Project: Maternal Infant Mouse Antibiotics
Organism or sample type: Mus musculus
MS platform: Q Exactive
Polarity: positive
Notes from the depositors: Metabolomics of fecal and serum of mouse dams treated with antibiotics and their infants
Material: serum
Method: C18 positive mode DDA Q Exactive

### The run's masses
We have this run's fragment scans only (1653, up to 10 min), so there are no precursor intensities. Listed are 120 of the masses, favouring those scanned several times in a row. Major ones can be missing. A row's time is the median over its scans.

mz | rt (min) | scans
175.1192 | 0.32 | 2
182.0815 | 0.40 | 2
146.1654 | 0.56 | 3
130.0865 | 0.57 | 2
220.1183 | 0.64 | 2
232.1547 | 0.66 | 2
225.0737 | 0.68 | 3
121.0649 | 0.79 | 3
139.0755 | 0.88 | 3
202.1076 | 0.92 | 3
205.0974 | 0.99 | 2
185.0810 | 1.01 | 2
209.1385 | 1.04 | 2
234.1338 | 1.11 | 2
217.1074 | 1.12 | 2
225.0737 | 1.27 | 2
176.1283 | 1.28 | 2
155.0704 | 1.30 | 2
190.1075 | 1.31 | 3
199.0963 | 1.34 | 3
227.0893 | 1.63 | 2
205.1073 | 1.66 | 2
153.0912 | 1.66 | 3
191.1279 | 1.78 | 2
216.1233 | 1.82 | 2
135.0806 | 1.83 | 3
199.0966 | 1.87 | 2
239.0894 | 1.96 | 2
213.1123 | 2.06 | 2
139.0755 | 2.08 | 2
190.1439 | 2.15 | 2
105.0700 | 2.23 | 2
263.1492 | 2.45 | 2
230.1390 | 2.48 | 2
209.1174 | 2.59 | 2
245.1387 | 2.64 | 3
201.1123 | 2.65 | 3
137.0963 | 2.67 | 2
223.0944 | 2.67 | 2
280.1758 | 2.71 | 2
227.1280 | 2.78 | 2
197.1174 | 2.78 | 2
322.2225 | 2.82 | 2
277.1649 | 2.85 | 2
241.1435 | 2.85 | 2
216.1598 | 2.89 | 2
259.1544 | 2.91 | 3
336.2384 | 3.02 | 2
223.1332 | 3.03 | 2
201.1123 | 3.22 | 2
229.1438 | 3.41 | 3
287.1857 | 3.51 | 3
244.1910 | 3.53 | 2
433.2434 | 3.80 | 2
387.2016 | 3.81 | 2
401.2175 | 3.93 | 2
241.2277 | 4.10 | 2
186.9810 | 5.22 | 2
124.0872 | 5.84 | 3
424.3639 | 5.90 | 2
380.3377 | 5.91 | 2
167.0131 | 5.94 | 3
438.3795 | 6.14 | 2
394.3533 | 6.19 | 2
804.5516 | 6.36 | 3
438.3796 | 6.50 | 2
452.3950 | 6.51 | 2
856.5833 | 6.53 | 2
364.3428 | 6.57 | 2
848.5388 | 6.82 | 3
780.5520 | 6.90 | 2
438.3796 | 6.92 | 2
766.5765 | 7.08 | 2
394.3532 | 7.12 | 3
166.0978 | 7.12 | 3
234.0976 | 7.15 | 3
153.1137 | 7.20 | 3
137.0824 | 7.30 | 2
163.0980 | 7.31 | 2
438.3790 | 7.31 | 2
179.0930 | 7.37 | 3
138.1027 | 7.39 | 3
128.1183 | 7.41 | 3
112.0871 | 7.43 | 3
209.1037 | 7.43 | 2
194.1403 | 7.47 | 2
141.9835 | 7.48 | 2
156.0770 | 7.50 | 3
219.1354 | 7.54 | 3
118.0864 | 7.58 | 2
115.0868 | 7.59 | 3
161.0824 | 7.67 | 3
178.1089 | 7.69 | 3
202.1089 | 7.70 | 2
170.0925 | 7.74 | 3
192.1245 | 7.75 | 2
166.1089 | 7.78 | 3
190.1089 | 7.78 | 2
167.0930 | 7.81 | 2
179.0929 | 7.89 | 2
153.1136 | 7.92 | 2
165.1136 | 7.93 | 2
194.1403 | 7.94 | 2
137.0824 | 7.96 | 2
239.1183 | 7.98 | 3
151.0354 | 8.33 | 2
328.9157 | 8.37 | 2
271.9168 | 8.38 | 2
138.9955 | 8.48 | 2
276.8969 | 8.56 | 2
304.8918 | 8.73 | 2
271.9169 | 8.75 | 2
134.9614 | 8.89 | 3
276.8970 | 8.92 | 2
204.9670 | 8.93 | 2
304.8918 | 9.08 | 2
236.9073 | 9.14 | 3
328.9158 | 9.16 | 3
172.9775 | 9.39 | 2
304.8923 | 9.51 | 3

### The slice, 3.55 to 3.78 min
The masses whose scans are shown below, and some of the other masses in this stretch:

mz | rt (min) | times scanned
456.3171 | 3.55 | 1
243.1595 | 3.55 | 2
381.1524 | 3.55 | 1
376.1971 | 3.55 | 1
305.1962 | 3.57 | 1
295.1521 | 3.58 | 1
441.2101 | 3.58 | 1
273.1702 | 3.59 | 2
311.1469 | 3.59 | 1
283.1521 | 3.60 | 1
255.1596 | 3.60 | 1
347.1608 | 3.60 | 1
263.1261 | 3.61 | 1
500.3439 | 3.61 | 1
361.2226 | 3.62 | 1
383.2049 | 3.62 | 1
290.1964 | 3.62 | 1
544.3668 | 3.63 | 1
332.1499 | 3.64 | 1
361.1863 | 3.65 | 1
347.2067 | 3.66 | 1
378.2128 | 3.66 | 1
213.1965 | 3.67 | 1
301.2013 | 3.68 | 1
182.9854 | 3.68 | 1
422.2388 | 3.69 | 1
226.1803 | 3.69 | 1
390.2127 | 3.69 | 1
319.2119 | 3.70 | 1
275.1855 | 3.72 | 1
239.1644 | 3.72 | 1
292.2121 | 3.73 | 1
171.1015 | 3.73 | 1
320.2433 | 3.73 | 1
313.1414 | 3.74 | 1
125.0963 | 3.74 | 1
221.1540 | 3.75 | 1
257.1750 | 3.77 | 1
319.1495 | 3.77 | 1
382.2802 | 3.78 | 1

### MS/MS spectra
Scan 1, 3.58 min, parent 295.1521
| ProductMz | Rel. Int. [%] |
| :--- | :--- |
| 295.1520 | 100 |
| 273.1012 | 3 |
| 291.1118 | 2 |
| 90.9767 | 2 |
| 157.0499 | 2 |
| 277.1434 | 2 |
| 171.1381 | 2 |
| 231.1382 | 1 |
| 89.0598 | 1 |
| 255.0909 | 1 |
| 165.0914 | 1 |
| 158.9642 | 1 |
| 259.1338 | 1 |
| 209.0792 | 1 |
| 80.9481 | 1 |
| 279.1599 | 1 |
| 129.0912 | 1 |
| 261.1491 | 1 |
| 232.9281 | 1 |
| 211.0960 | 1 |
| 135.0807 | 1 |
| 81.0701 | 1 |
The ion is C14H24NaO5+. This ion alone may not settle the call.

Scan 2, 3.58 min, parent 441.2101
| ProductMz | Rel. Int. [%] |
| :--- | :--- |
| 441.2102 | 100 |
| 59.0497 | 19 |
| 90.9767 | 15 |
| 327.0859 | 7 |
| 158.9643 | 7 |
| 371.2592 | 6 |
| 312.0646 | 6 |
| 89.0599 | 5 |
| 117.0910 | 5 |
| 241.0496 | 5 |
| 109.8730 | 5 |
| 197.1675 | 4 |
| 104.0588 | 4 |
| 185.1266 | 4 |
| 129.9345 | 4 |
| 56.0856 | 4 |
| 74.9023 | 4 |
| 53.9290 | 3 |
Low-mass fragments fit 117.0910 C6H13O2+, 89.0599 C4H9O2+, 59.0497 C3H7O+.

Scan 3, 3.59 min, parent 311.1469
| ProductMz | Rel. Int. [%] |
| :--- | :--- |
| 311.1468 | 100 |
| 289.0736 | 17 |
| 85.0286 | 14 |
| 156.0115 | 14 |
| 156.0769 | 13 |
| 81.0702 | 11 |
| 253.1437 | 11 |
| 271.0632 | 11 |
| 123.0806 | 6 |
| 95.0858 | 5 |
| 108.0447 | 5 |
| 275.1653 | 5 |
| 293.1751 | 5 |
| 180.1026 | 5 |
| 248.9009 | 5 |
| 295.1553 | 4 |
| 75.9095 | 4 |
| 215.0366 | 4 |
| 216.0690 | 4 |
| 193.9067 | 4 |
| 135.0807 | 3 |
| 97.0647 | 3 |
Tentative composition C14H24NaO6+. This ion alone may not settle the call.

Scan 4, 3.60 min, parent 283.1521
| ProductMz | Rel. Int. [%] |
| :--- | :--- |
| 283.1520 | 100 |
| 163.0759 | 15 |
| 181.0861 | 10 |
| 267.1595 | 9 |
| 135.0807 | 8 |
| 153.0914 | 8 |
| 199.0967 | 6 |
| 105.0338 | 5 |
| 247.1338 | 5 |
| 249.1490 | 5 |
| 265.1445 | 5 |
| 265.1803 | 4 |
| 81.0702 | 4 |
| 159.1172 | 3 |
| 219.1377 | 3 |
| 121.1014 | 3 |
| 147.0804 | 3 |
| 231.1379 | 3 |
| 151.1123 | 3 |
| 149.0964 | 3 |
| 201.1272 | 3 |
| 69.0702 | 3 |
Tentative composition C13H24NaO5+. This ion alone may not settle the call. (p = 0.70).
Peak assignments:
  69.0702: C5H9+
  81.0702: C6H9+
  105.0338: C7H5O+
  121.1014: C9H13+
  135.0807: C9H11O+
  147.0804: C10H11O+
  149.0964: C10H13O+
  151.1123: C10H15O+
  153.0914: C9H13O2+
  159.1172: C12H15+
  163.0759: C10H11O2+
  181.0861: C10H13O3+
  199.0967: C10H15O4+
  283.1520: precursor

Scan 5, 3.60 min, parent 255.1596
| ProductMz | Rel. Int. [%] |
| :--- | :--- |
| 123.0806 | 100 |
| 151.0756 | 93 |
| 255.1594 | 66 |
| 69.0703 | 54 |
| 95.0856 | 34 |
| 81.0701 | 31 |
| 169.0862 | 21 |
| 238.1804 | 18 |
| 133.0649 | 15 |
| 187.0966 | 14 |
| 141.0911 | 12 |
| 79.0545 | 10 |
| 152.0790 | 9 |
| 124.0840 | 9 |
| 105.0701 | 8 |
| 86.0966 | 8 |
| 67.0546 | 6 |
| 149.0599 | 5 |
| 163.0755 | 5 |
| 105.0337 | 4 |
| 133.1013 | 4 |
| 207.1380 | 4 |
The ion is C14H23O4+. (p = 0.99).
Peak assignments:
  67.0546: C5H7+
  69.0703: C5H9+
  79.0545: C6H7+
  81.0701: C6H9+
  95.0856: C7H11+
  105.0337: C7H5O+
  105.0701: C8H9+
  123.0806: C8H11O+
  133.0649: C9H9O+
  133.1013: C10H13+
  141.0911: C8H13O2+
  151.0756: C9H11O2+
  169.0862: C9H13O3+ (C5H10O lost)
  187.0966: C9H15O4+ (C5H8 lost)
  255.1594: precursor

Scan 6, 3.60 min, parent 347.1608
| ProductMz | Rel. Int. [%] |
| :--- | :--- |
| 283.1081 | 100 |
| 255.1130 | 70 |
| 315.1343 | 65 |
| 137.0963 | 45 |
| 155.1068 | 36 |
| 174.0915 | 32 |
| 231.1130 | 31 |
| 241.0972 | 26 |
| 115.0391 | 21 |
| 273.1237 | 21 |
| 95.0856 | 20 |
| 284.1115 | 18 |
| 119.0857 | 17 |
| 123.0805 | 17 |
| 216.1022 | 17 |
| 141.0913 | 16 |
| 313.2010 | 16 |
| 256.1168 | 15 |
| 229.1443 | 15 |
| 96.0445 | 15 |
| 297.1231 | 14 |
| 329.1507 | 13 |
C18H23N2O5+; most likely C18H22N2O5 as [M+H]+. No structure assigned. (p = 0.81).
Peak assignments:
  95.0856: C7H11+
  96.0445: C5H6NO+
  115.0391: C5H7O3+
  119.0857: C9H11+
  123.0805: C8H11O+
  137.0963: C9H13O+
  141.0913: C8H13O2+
  155.1068: C9H15O2+
  174.0915: C11H12NO+
  216.1022: C13H14NO2+
  231.1130: C13H15N2O2+
  241.0972: C14H13N2O2+
  255.1130: C15H15N2O2+ (C3H8O3 lost)
  273.1237: C15H17N2O3+ (C3H6O2 lost)
  283.1081: C16H15N2O3+
  297.1231: C17H17N2O3+
  315.1343: C17H19N2O4+ (CH4O lost)
  329.1507: C18H21N2O4+ (H2O lost)

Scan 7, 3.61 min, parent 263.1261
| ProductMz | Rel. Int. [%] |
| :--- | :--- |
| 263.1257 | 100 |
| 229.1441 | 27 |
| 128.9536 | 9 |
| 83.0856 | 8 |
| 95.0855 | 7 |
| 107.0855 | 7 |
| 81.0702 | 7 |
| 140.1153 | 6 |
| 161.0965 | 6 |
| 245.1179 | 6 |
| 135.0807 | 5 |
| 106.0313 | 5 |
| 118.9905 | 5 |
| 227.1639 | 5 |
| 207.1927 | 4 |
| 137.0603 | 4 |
Low-mass fragments fit 137.0603 C8H9O2+, 135.0807 C9H11O+, 107.0855 C8H11+, 95.0855 C7H11+, 83.0856 C6H11+, 81.0702 C6H9+.

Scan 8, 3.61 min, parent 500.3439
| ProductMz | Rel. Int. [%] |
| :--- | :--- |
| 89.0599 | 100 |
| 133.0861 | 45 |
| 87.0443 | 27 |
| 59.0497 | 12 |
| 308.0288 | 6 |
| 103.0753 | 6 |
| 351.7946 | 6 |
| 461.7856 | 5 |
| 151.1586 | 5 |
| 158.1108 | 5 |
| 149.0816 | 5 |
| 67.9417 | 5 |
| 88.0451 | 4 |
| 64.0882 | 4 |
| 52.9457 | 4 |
C23H50NO10+; most likely C23H46O10 as [M+NH4]+. No structure assigned. A better scan would help confirm this. (p = 0.79).
Possible structures for C23H46O10 [M+NH4]+ (probability):
  10% CC(O)COC(C)COC(C)COC(C)COC(C)COC(C)COC(C)COCC(=O)O (in silico)
  3% CC(CO)OCC(C)OCC(C)OCC(C)OCC(C)OCC(C)OCC(C)OCC(=O)O (in silico)
  87% not listed
Peak assignments:
  59.0497: C3H7O+
  87.0443: C4H7O2+
  89.0599: C4H9O2+
  103.0753: C5H11O2+
  133.0861: C6H13O3+
  149.0816: C6H13O4+

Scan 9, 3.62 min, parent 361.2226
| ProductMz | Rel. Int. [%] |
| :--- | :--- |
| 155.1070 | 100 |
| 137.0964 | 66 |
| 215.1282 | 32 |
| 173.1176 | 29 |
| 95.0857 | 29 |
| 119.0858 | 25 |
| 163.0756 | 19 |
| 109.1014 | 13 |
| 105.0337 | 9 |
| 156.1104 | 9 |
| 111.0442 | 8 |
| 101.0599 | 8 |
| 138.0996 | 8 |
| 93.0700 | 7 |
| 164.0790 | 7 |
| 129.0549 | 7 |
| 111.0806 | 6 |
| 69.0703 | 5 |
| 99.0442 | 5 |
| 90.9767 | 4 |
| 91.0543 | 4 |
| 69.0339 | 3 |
Tentative composition C18H33O7+. (p = 0.70).
Peak assignments:
  69.0703: C5H9+
  93.0700: C7H9+
  95.0857: C7H11+
  99.0442: C5H7O2+
  101.0599: C5H9O2+
  105.0337: C7H5O+
  109.1014: C8H13+
  111.0442: C6H7O2+
  111.0806: C7H11O+
  119.0858: C9H11+
  129.0549: C6H9O3+
  137.0964: C9H13O+
  155.1070: C9H15O2+
  163.0756: C10H11O2+
  173.1176: C9H17O3+
  215.1282: C11H19O4+

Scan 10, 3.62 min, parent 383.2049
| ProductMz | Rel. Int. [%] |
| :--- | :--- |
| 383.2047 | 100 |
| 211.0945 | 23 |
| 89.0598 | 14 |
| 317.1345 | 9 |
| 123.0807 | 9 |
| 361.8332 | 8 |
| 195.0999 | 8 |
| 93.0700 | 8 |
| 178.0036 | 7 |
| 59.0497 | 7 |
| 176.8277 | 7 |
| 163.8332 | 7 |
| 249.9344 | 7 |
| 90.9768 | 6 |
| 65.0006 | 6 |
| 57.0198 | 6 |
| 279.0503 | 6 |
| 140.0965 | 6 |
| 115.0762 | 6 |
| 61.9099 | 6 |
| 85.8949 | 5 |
Low-mass fragments fit 123.0807 C8H11O+, 93.0700 C7H9+, 89.0598 C4H9O2+.

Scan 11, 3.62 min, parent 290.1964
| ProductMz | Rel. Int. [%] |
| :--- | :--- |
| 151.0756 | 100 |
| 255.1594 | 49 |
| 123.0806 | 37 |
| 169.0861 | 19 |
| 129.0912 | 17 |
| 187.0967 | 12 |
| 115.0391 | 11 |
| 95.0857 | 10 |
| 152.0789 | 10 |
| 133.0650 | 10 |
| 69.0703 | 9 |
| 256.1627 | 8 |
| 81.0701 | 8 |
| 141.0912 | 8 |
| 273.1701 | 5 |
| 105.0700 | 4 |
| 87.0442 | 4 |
C14H28NO5+; most likely C14H24O5 as [M+NH4]+. No structure assigned. (p = 0.96).
Peak assignments:
  69.0703: C5H9+
  81.0701: C6H9+
  95.0857: C7H11+
  115.0391: C5H7O3+
  123.0806: C8H11O+
  129.0912: C7H13O2+
  133.0650: C9H9O+
  141.0912: C8H13O2+
  151.0756: C9H11O2+
  187.0967: C9H15O4+
  255.1594: C14H23O4+ (H2O + NH3 lost)
  273.1701: C14H25O5+ (NH3 lost)

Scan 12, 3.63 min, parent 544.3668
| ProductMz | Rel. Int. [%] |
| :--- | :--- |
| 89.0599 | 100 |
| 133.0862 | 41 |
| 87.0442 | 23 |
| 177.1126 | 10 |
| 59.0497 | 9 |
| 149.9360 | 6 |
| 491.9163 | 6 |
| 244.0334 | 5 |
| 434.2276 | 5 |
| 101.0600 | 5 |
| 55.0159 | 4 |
Ranked ion formulas (unconfirmed): C29H54NO6S+ 0.78. If C29H54NO6S+: assigned ions: 101.0600 C5H9O2+, 87.0442 C4H7O2+, 59.0497 C3H7O+.

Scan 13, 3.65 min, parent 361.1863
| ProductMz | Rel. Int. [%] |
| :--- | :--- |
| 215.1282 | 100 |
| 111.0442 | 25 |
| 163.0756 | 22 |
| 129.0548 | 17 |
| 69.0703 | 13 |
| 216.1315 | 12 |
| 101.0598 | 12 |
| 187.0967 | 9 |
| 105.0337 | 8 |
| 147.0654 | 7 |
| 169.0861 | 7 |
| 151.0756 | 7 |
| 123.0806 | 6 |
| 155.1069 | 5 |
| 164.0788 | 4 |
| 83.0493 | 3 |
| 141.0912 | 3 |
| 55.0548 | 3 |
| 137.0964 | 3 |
Tentative composition C17H29O8+. (p = 0.51).
Possible structures for C17H28O8 [M+H]+ (probability):
  15% CC(C)(COC(=O)CCCCC(=O)O)COC(=O)CCCCC(=O)O
  85% not listed
Peak assignments:
  69.0703: C5H9+
  101.0598: C5H9O2+
  105.0337: C7H5O+
  111.0442: C6H7O2+
  123.0806: C8H11O+
  129.0548: C6H9O3+
  147.0654: C6H11O4+
  151.0756: C9H11O2+
  155.1069: C9H15O2+
  163.0756: C10H11O2+
  169.0861: C9H13O3+
  187.0967: C9H15O4+
  215.1282: C11H19O4+

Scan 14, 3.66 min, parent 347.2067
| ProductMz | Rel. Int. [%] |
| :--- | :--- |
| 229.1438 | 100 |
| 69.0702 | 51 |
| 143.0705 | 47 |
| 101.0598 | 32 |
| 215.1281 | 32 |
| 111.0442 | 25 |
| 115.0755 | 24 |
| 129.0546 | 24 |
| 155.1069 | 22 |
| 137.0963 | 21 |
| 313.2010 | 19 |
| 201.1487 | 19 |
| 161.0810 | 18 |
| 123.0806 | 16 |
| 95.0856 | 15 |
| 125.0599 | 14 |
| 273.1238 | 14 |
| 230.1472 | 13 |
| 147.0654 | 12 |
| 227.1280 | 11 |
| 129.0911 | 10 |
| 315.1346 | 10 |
Tentative composition C17H31O7+. (p = 0.86).
Peak assignments:
  69.0702: C5H9+
  95.0856: C7H11+
  101.0598: C5H9O2+
  111.0442: C6H7O2+
  115.0755: C6H11O2+
  123.0806: C8H11O+
  125.0599: C7H9O2+
  129.0546: C6H9O3+
  129.0911: C7H13O2+
  137.0963: C9H13O+
  143.0705: C7H11O3+
  147.0654: C6H11O4+
  155.1069: C9H15O2+
  161.0810: C7H13O4+
  201.1487: C11H21O3+
  215.1281: C11H19O4+
  227.1280: C12H19O4+
  229.1438: C12H21O4+

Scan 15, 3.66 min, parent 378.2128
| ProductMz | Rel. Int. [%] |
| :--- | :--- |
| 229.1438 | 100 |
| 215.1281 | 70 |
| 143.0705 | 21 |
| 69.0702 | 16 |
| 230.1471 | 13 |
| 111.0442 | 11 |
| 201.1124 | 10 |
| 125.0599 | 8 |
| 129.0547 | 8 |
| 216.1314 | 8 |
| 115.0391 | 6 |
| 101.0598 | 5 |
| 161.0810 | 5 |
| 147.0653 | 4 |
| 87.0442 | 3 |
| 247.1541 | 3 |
C17H32NO8+; most likely C17H28O8 as [M+NH4]+. No structure assigned. (p = 0.99). Likely class: Carboxylic acids and derivatives.
Peak assignments:
  69.0702: C5H9+
  101.0598: C5H9O2+
  111.0442: C6H7O2+
  115.0391: C5H7O3+
  125.0599: C7H9O2+
  129.0547: C6H9O3+
  143.0705: C7H11O3+
  161.0810: C7H13O4+
  201.1124: C10H17O4+
  215.1281: C11H19O4+
  229.1438: C12H21O4+

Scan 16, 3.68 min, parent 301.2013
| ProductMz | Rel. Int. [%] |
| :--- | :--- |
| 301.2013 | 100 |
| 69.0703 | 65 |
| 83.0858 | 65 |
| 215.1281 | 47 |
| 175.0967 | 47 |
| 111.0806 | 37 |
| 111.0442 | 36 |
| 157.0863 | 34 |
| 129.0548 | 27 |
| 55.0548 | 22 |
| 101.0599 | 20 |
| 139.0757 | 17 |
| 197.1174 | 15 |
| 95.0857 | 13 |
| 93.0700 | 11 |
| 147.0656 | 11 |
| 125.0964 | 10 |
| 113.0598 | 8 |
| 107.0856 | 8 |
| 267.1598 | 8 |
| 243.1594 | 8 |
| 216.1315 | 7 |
Tentative composition C16H29O5+. (p = 0.74).
Peak assignments:
  55.0548: C4H7+
  69.0703: C5H9+
  83.0858: C6H11+
  93.0700: C7H9+
  95.0857: C7H11+
  101.0599: C5H9O2+
  107.0856: C8H11+
  111.0442: C6H7O2+
  111.0806: C7H11O+
  113.0598: C6H9O2+
  125.0964: C8H13O+
  129.0548: C6H9O3+
  139.0757: C8H11O2+
  147.0656: C6H11O4+
  157.0863: C8H13O3+
  175.0967: C8H15O4+
  197.1174: C11H17O3+
  215.1281: C11H19O4+ (C5H10O lost)
  243.1594: C13H23O4+ (C3H6O lost)
  267.1598: C15H23O4+
  301.2013: precursor

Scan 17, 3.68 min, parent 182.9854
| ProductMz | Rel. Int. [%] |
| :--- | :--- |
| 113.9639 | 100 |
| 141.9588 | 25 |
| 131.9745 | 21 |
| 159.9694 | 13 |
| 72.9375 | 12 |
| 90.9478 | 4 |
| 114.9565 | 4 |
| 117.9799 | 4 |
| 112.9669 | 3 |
Likely inorganic or metal-containing ion. (p = 0.80)

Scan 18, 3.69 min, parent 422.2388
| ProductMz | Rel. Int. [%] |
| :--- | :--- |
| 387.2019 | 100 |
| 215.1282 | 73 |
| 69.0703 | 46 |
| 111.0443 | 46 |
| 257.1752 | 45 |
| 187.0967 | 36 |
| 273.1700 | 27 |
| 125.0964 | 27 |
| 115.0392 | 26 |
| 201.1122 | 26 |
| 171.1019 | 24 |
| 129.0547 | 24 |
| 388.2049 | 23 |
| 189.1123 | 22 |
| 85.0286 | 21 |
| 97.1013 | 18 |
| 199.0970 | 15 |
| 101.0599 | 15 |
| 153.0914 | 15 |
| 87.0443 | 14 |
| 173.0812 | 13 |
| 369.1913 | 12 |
C19H36NO9+; most likely C19H32O9 as [M+NH4]+. No structure assigned. (p = 0.89).
Peak assignments:
  69.0703: C5H9+
  85.0286: C4H5O2+
  87.0443: C4H7O2+
  97.1013: C7H13+
  101.0599: C5H9O2+
  111.0443: C6H7O2+
  115.0392: C5H7O3+
  125.0964: C8H13O+
  129.0547: C6H9O3+
  153.0914: C9H13O2+
  171.1019: C9H15O3+
  173.0812: C8H13O4+
  187.0967: C9H15O4+
  189.1123: C9H17O4+
  199.0970: C10H15O4+
  201.1122: C10H17O4+
  215.1282: C11H19O4+
  257.1752: C14H25O4+
  273.1700: C14H25O5+
  369.1913: C19H29O7+ (2 H2O + NH3 lost)
  387.2019: C19H31O8+ (H2O + NH3 lost)

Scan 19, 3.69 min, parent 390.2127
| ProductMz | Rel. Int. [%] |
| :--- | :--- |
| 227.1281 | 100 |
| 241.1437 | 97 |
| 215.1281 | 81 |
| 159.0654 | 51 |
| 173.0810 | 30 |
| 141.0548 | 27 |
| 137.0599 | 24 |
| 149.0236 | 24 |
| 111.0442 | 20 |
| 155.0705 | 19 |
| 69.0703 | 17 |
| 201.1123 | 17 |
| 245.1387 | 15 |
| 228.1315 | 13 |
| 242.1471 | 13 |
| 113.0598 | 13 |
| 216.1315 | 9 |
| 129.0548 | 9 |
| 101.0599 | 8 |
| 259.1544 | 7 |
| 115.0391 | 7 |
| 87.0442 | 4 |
C18H32NO8+; most likely C18H28O8 as [M+NH4]+. No structure assigned. (p = 0.99).
Peak assignments:
  69.0703: C5H9+
  87.0442: C4H7O2+
  101.0599: C5H9O2+
  111.0442: C6H7O2+
  113.0598: C6H9O2+
  115.0391: C5H7O3+
  129.0548: C6H9O3+
  137.0599: C8H9O2+
  141.0548: C7H9O3+
  149.0236: C8H5O3+
  155.0705: C8H11O3+
  159.0654: C7H11O4+
  173.0810: C8H13O4+
  201.1123: C10H17O4+
  215.1281: C11H19O4+
  227.1281: C12H19O4+
  241.1437: C13H21O4+
  245.1387: C12H21O5+
  259.1544: C13H23O5+

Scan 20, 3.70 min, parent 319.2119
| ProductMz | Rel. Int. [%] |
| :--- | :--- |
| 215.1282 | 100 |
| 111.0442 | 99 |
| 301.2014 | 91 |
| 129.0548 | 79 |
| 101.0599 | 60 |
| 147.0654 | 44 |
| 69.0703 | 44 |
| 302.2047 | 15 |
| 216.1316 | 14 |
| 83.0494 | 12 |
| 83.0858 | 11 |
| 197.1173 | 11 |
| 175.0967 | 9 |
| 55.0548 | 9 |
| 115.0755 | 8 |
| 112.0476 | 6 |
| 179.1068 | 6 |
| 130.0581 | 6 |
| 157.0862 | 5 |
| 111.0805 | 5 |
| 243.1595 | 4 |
C16H31O6+; most likely C16H30O6 as [M+H]+. No structure assigned. (p = 0.97). Likely class: Fatty Acyls.
Possible structures for C16H30O6 [M+H]+ (probability):
  21% bis(3-hydroxy-2,2-dimethylpropyl) hexanedioate, CC(C)(CO)COC(=O)CCCCC(=O)OCC(C)(C)CO
  5% bis(5-hydroxypentyl) hexanedioate, O=C(CCCCC(=O)OCCCCCO)OCCCCCO
  74% not listed
Peak assignments:
  55.0548: C4H7+
  69.0703: C5H9+
  83.0494: C5H7O+
  83.0858: C6H11+
  101.0599: C5H9O2+
  111.0442: C6H7O2+
  111.0805: C7H11O+
  115.0755: C6H11O2+
  129.0548: C6H9O3+
  147.0654: C6H11O4+
  157.0862: C8H13O3+
  175.0967: C8H15O4+
  215.1282: C11H19O4+
  243.1595: C13H23O4+ (C3H8O2 lost)
  301.2014: C16H29O5+ (H2O lost)

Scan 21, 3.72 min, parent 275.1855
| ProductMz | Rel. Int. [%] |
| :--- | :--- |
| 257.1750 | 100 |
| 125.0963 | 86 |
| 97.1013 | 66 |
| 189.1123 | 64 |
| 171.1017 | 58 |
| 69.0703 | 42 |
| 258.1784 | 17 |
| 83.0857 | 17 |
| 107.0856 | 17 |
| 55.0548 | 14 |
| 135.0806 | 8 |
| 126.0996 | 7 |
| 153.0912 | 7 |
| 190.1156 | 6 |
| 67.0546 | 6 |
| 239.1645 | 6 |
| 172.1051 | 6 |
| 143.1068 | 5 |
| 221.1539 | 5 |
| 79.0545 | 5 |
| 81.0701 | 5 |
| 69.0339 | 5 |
C14H27O5+; most likely C14H26O5 as [M+H]+. No structure assigned. (p = 0.99). Likely class: Hydroxy acids and derivatives.
Peak assignments:
  55.0548: C4H7+
  67.0546: C5H7+
  69.0339: C4H5O+
  69.0703: C5H9+
  79.0545: C6H7+
  81.0701: C6H9+
  83.0857: C6H11+
  97.1013: C7H13+
  107.0856: C8H11+
  125.0963: C8H13O+
  135.0806: C9H11O+
  143.1068: C8H15O2+
  171.1017: C9H15O3+
  189.1123: C9H17O4+ (C5H10O lost)
  221.1539: C14H21O2+ (3 H2O lost)
  239.1645: C14H23O3+ (2 H2O lost)
  257.1750: C14H25O4+ (H2O lost)

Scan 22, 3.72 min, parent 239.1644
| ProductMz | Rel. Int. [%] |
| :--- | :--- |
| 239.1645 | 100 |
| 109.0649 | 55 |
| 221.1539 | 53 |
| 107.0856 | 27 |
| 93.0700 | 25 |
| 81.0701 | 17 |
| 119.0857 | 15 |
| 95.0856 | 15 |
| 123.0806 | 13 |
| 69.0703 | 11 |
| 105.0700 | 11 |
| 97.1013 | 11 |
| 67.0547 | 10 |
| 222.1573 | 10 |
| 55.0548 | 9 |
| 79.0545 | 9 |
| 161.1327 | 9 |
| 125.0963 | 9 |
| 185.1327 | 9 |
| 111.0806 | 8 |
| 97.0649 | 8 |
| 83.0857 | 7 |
Elutes with scan 21, and together they fit one molecule, C14H26O5, as [M+H]+ there and [M+H-2H2O]+ here. The ion is then C14H23O3+.
Peak assignments:
  55.0548: C4H7+
  67.0547: C5H7+
  69.0703: C5H9+
  79.0545: C6H7+
  81.0701: C6H9+
  83.0857: C6H11+
  93.0700: C7H9+
  95.0856: C7H11+
  97.0649: C6H9O+
  97.1013: C7H13+
  105.0700: C8H9+
  107.0856: C8H11+
  109.0649: C7H9O+
  119.0857: C9H11+
  123.0806: C8H11O+
  125.0963: C8H13O+
  161.1327: C12H17+ (C2H6O3 lost)
  185.1327: C14H17+ (3 H2O lost)
  221.1539: C14H21O2+ (H2O lost)
  239.1645: precursor

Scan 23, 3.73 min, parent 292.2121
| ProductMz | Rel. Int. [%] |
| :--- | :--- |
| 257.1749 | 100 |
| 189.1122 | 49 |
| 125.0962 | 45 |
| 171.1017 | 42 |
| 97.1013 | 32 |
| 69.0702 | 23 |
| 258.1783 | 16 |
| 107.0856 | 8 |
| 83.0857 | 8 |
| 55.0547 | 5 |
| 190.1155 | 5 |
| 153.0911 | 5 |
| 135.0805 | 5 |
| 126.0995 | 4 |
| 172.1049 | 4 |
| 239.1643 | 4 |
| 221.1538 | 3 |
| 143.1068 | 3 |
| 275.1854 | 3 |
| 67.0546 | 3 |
Appears at about the same time as scan 21, and the two masses fit one molecule, C14H26O5, as [M+H]+ there and [M+NH4]+ here. Tentatively neopentyl glycol azelate, CC(C)(CO)COC(=O)CCCCCCCC(=O)O (C14H26O5, [M+NH4]+). (p = 0.54). Likely class: Hydroxy acids and derivatives.
Possible structures for C14H26O5 [M+NH4]+ (probability):
  54% neopentyl glycol azelate, CC(C)(CO)COC(=O)CCCCCCCC(=O)O
  4% 9-(5-hydroxypentoxy)-9-oxononanoic acid, O=C(O)CCCCCCCC(=O)OCCCCCO
  42% not listed
Peak assignments:
  55.0547: C4H7+
  69.0702: C5H9+
  83.0857: C6H11+
  97.1013: C7H13+
  107.0856: C8H11+
  125.0962: C8H13O+
  135.0805: C9H11O+
  153.0911: C9H13O2+
  189.1122: C9H17O4+
  257.1749: C14H25O4+ (H2O + NH3 lost)

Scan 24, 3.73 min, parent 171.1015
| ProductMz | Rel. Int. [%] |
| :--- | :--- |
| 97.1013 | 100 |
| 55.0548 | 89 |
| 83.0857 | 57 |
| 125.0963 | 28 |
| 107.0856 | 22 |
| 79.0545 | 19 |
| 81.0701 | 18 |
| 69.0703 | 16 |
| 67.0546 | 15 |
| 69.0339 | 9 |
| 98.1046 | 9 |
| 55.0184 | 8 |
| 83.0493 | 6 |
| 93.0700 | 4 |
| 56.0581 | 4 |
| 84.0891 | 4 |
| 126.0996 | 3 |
The ion is C9H15O3+. (p = 1.00). Likely class: Lactones.
Peak assignments:
  55.0184: C3H3O+
  55.0548: C4H7+
  67.0546: C5H7+
  69.0339: C4H5O+
  69.0703: C5H9+
  79.0545: C6H7+ (C3H8O3 lost)
  81.0701: C6H9+ (C3H6O3 lost)
  83.0493: C5H7O+ (C4H8O2 lost)
  83.0857: C6H11+ (C3H4O3 lost)
  93.0700: C7H9+ (C2H6O3 lost)
  97.1013: C7H13+ (C2H2O3 lost)
  107.0856: C8H11+ (CH2O2 + H2O lost)
  125.0963: C8H13O+ (CH2O2 lost)

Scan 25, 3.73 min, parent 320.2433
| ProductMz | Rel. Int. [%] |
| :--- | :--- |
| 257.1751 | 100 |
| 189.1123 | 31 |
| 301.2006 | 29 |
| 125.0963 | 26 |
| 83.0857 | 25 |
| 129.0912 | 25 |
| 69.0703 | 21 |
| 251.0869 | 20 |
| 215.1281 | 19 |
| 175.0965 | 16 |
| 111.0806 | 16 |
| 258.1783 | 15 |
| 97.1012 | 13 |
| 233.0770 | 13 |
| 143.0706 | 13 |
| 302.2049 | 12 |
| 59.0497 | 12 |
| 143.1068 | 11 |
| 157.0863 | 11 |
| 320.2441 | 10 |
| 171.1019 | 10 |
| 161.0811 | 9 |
C16H34NO5+; most likely C16H30O5 as [M+NH4]+. No structure assigned. (p = 0.91).
Possible structures for C16H30O5 [M+NH4]+ (probability):
  14% Gemcabene, CC(C)(CCCCOCCCCC(C)(C)C(=O)O)C(=O)O
  7% O=C(O)CCCCCCCC(=O)OCCCCCCCO (in silico)
  79% not listed
Peak assignments:
  59.0497: C3H7O+
  69.0703: C5H9+
  83.0857: C6H11+
  97.1012: C7H13+
  111.0806: C7H11O+
  125.0963: C8H13O+
  129.0912: C7H13O2+
  143.0706: C7H11O3+
  143.1068: C8H15O2+
  157.0863: C8H13O3+
  161.0811: C7H13O4+
  171.1019: C9H15O3+
  175.0965: C8H15O4+
  189.1123: C9H17O4+
  257.1751: C14H25O4+
  320.2441: precursor

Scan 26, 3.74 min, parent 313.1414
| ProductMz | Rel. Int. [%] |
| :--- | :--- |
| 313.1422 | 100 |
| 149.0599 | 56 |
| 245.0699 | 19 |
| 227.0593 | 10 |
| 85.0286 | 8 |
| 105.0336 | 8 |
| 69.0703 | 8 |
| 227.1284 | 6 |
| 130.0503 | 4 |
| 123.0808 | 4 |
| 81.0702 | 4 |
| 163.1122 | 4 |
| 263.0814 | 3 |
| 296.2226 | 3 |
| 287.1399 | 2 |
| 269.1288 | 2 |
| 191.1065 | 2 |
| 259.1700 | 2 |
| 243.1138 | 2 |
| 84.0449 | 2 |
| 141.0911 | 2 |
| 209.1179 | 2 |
Appears at about the same time as scan 23, and together they fit one molecule, C14H26O5, as [M+NH4]+ there and [M+K]+ here. The ion is then C14H26KO5+.
Peak assignments:
  69.0703: C5H9+
  81.0702: C6H9+
  85.0286: C4H5O2+
  105.0336: C7H5O+
  123.0808: C8H11O+
  141.0911: C8H13O2+
  149.0599: C9H9O2+
  163.1122: C11H15O+
  191.1065: C12H15O2+
  227.1284: C12H19O4+
  313.1422: precursor

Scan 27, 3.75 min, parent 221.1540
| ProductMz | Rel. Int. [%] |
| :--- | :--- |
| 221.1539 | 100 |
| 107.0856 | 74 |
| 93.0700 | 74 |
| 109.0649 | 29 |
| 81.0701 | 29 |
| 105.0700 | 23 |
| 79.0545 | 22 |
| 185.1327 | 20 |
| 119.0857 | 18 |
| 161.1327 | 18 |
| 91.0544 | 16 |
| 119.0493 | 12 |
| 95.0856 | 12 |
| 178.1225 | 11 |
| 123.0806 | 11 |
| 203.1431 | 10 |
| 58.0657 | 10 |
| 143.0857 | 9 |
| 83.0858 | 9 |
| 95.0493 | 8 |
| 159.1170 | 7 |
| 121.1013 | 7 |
The ion is C14H21O2+. (p = 1.00).
Peak assignments:
  79.0545: C6H7+
  81.0701: C6H9+
  83.0858: C6H11+
  91.0544: C7H7+
  93.0700: C7H9+
  95.0493: C6H7O+
  95.0856: C7H11+
  105.0700: C8H9+
  107.0856: C8H11+
  109.0649: C7H9O+
  119.0493: C8H7O+
  119.0857: C9H11+
  121.1013: C9H13+
  123.0806: C8H11O+ (C6H10O lost)
  143.0857: C11H11+
  159.1170: C12H15+ (C2H6O2 lost)
  161.1327: C12H17+ (C2H4O2 lost)
  185.1327: C14H17+ (2 H2O lost)
  203.1431: C14H19O+ (H2O lost)
  221.1539: precursor

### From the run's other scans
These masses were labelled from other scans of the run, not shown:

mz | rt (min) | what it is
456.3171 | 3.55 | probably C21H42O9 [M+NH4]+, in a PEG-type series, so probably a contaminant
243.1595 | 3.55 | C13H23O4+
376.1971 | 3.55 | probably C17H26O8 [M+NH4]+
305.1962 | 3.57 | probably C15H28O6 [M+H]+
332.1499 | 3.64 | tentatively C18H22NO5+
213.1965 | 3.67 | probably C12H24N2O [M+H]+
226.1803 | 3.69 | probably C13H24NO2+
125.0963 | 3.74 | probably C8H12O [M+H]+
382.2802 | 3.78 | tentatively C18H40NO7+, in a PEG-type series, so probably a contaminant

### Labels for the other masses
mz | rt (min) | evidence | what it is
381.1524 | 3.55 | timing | probably [M+Na]+ of the molecule that gives 376.1971 (C17H26O8)
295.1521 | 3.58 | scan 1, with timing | probably [M+Na]+ of the molecule that gives 290.1964 (C14H24O5)
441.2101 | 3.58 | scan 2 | unlabelled
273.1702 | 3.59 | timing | probably [M+H]+ of the molecule that gives 290.1964 (C14H24O5)
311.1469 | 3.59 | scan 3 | tentatively C14H24NaO6+
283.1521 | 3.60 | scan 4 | tentatively C13H24NaO5+
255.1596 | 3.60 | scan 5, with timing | probably [M+H-H2O]+ of the molecule that gives 290.1964 (C14H24O5)
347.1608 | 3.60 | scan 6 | probably C18H22N2O5 [M+H]+
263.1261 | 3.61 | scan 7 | unlabelled
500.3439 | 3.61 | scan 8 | probably C23H46O10 [M+NH4]+, in a PEG-type series, so probably a contaminant
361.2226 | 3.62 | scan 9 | tentatively C18H33O7+
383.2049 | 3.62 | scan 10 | unlabelled
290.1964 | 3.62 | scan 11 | probably C14H24O5 [M+NH4]+
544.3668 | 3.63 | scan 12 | unlabelled
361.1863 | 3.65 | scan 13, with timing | probably [M+H]+ of the molecule that gives 378.2128 (C17H28O8)
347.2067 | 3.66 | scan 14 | tentatively C17H31O7+
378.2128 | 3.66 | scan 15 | probably C17H28O8 [M+NH4]+
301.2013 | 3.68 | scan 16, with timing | probably [M+H-H2O]+ of the molecule that gives 319.2119 (C16H30O6)
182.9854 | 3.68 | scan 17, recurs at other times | probably an inorganic or metal-containing ion (perhaps background, or a peak's tail)
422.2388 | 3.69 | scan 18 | probably C19H32O9 [M+NH4]+
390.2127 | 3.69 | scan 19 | probably C18H28O8 [M+NH4]+
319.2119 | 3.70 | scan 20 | probably C16H30O6 [M+H]+
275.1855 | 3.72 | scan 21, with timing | probably [M+H]+ of the molecule that gives 292.2121 (tentatively neopentyl glycol azelate), usually a lab contaminant
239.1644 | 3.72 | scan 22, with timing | probably [M+H-2H2O]+ of the molecule that gives 292.2121 (tentatively neopentyl glycol azelate), usually a lab contaminant
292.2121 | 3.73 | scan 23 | tentatively neopentyl glycol azelate, C14H26O5 [M+NH4]+, usually a lab contaminant
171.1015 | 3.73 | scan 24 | C9H15O3+
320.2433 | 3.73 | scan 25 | probably C16H30O5 [M+NH4]+
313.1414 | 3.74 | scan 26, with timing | probably [M+K]+ of the molecule that gives 292.2121 (tentatively neopentyl glycol azelate), usually a lab contaminant
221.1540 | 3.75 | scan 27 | C14H21O2+
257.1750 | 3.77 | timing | probably [M+H-H2O]+ of the molecule that gives 292.2121 (tentatively neopentyl glycol azelate), usually a lab contaminant
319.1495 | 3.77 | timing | probably [M+2Na-H]+ of the molecule that gives 292.2121 (tentatively neopentyl glycol azelate), usually a lab contaminant

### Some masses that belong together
- At 3.55 min, 2 masses probably come from one molecule, C17H26O8: 376.1971 [M+NH4]+ and 381.1524 [M+Na]+.
- At 3.62 min, 4 masses probably come from one molecule, C14H24O5: 290.1964 [M+NH4]+, 273.1702 [M+H]+, 295.1521 [M+Na]+ and 255.1596 [M+H-H2O]+.
- At 3.66 min, 2 masses probably come from one molecule, C17H28O8: 378.2128 [M+NH4]+ and 361.1863 [M+H]+.
- At 3.70 min, 2 masses probably come from one molecule, C16H30O6: 319.2119 [M+H]+ and 301.2013 [M+H-H2O]+.
- At 3.73 min, 6 masses probably come from one molecule, tentatively neopentyl glycol azelate (C14H26O5), usually a lab contaminant: 292.2121 [M+NH4]+, 275.1855 [M+H]+, 313.1414 [M+K]+, 257.1750 [M+H-H2O]+, 239.1644 [M+H-2H2O]+ and 319.1495 [M+2Na-H]+.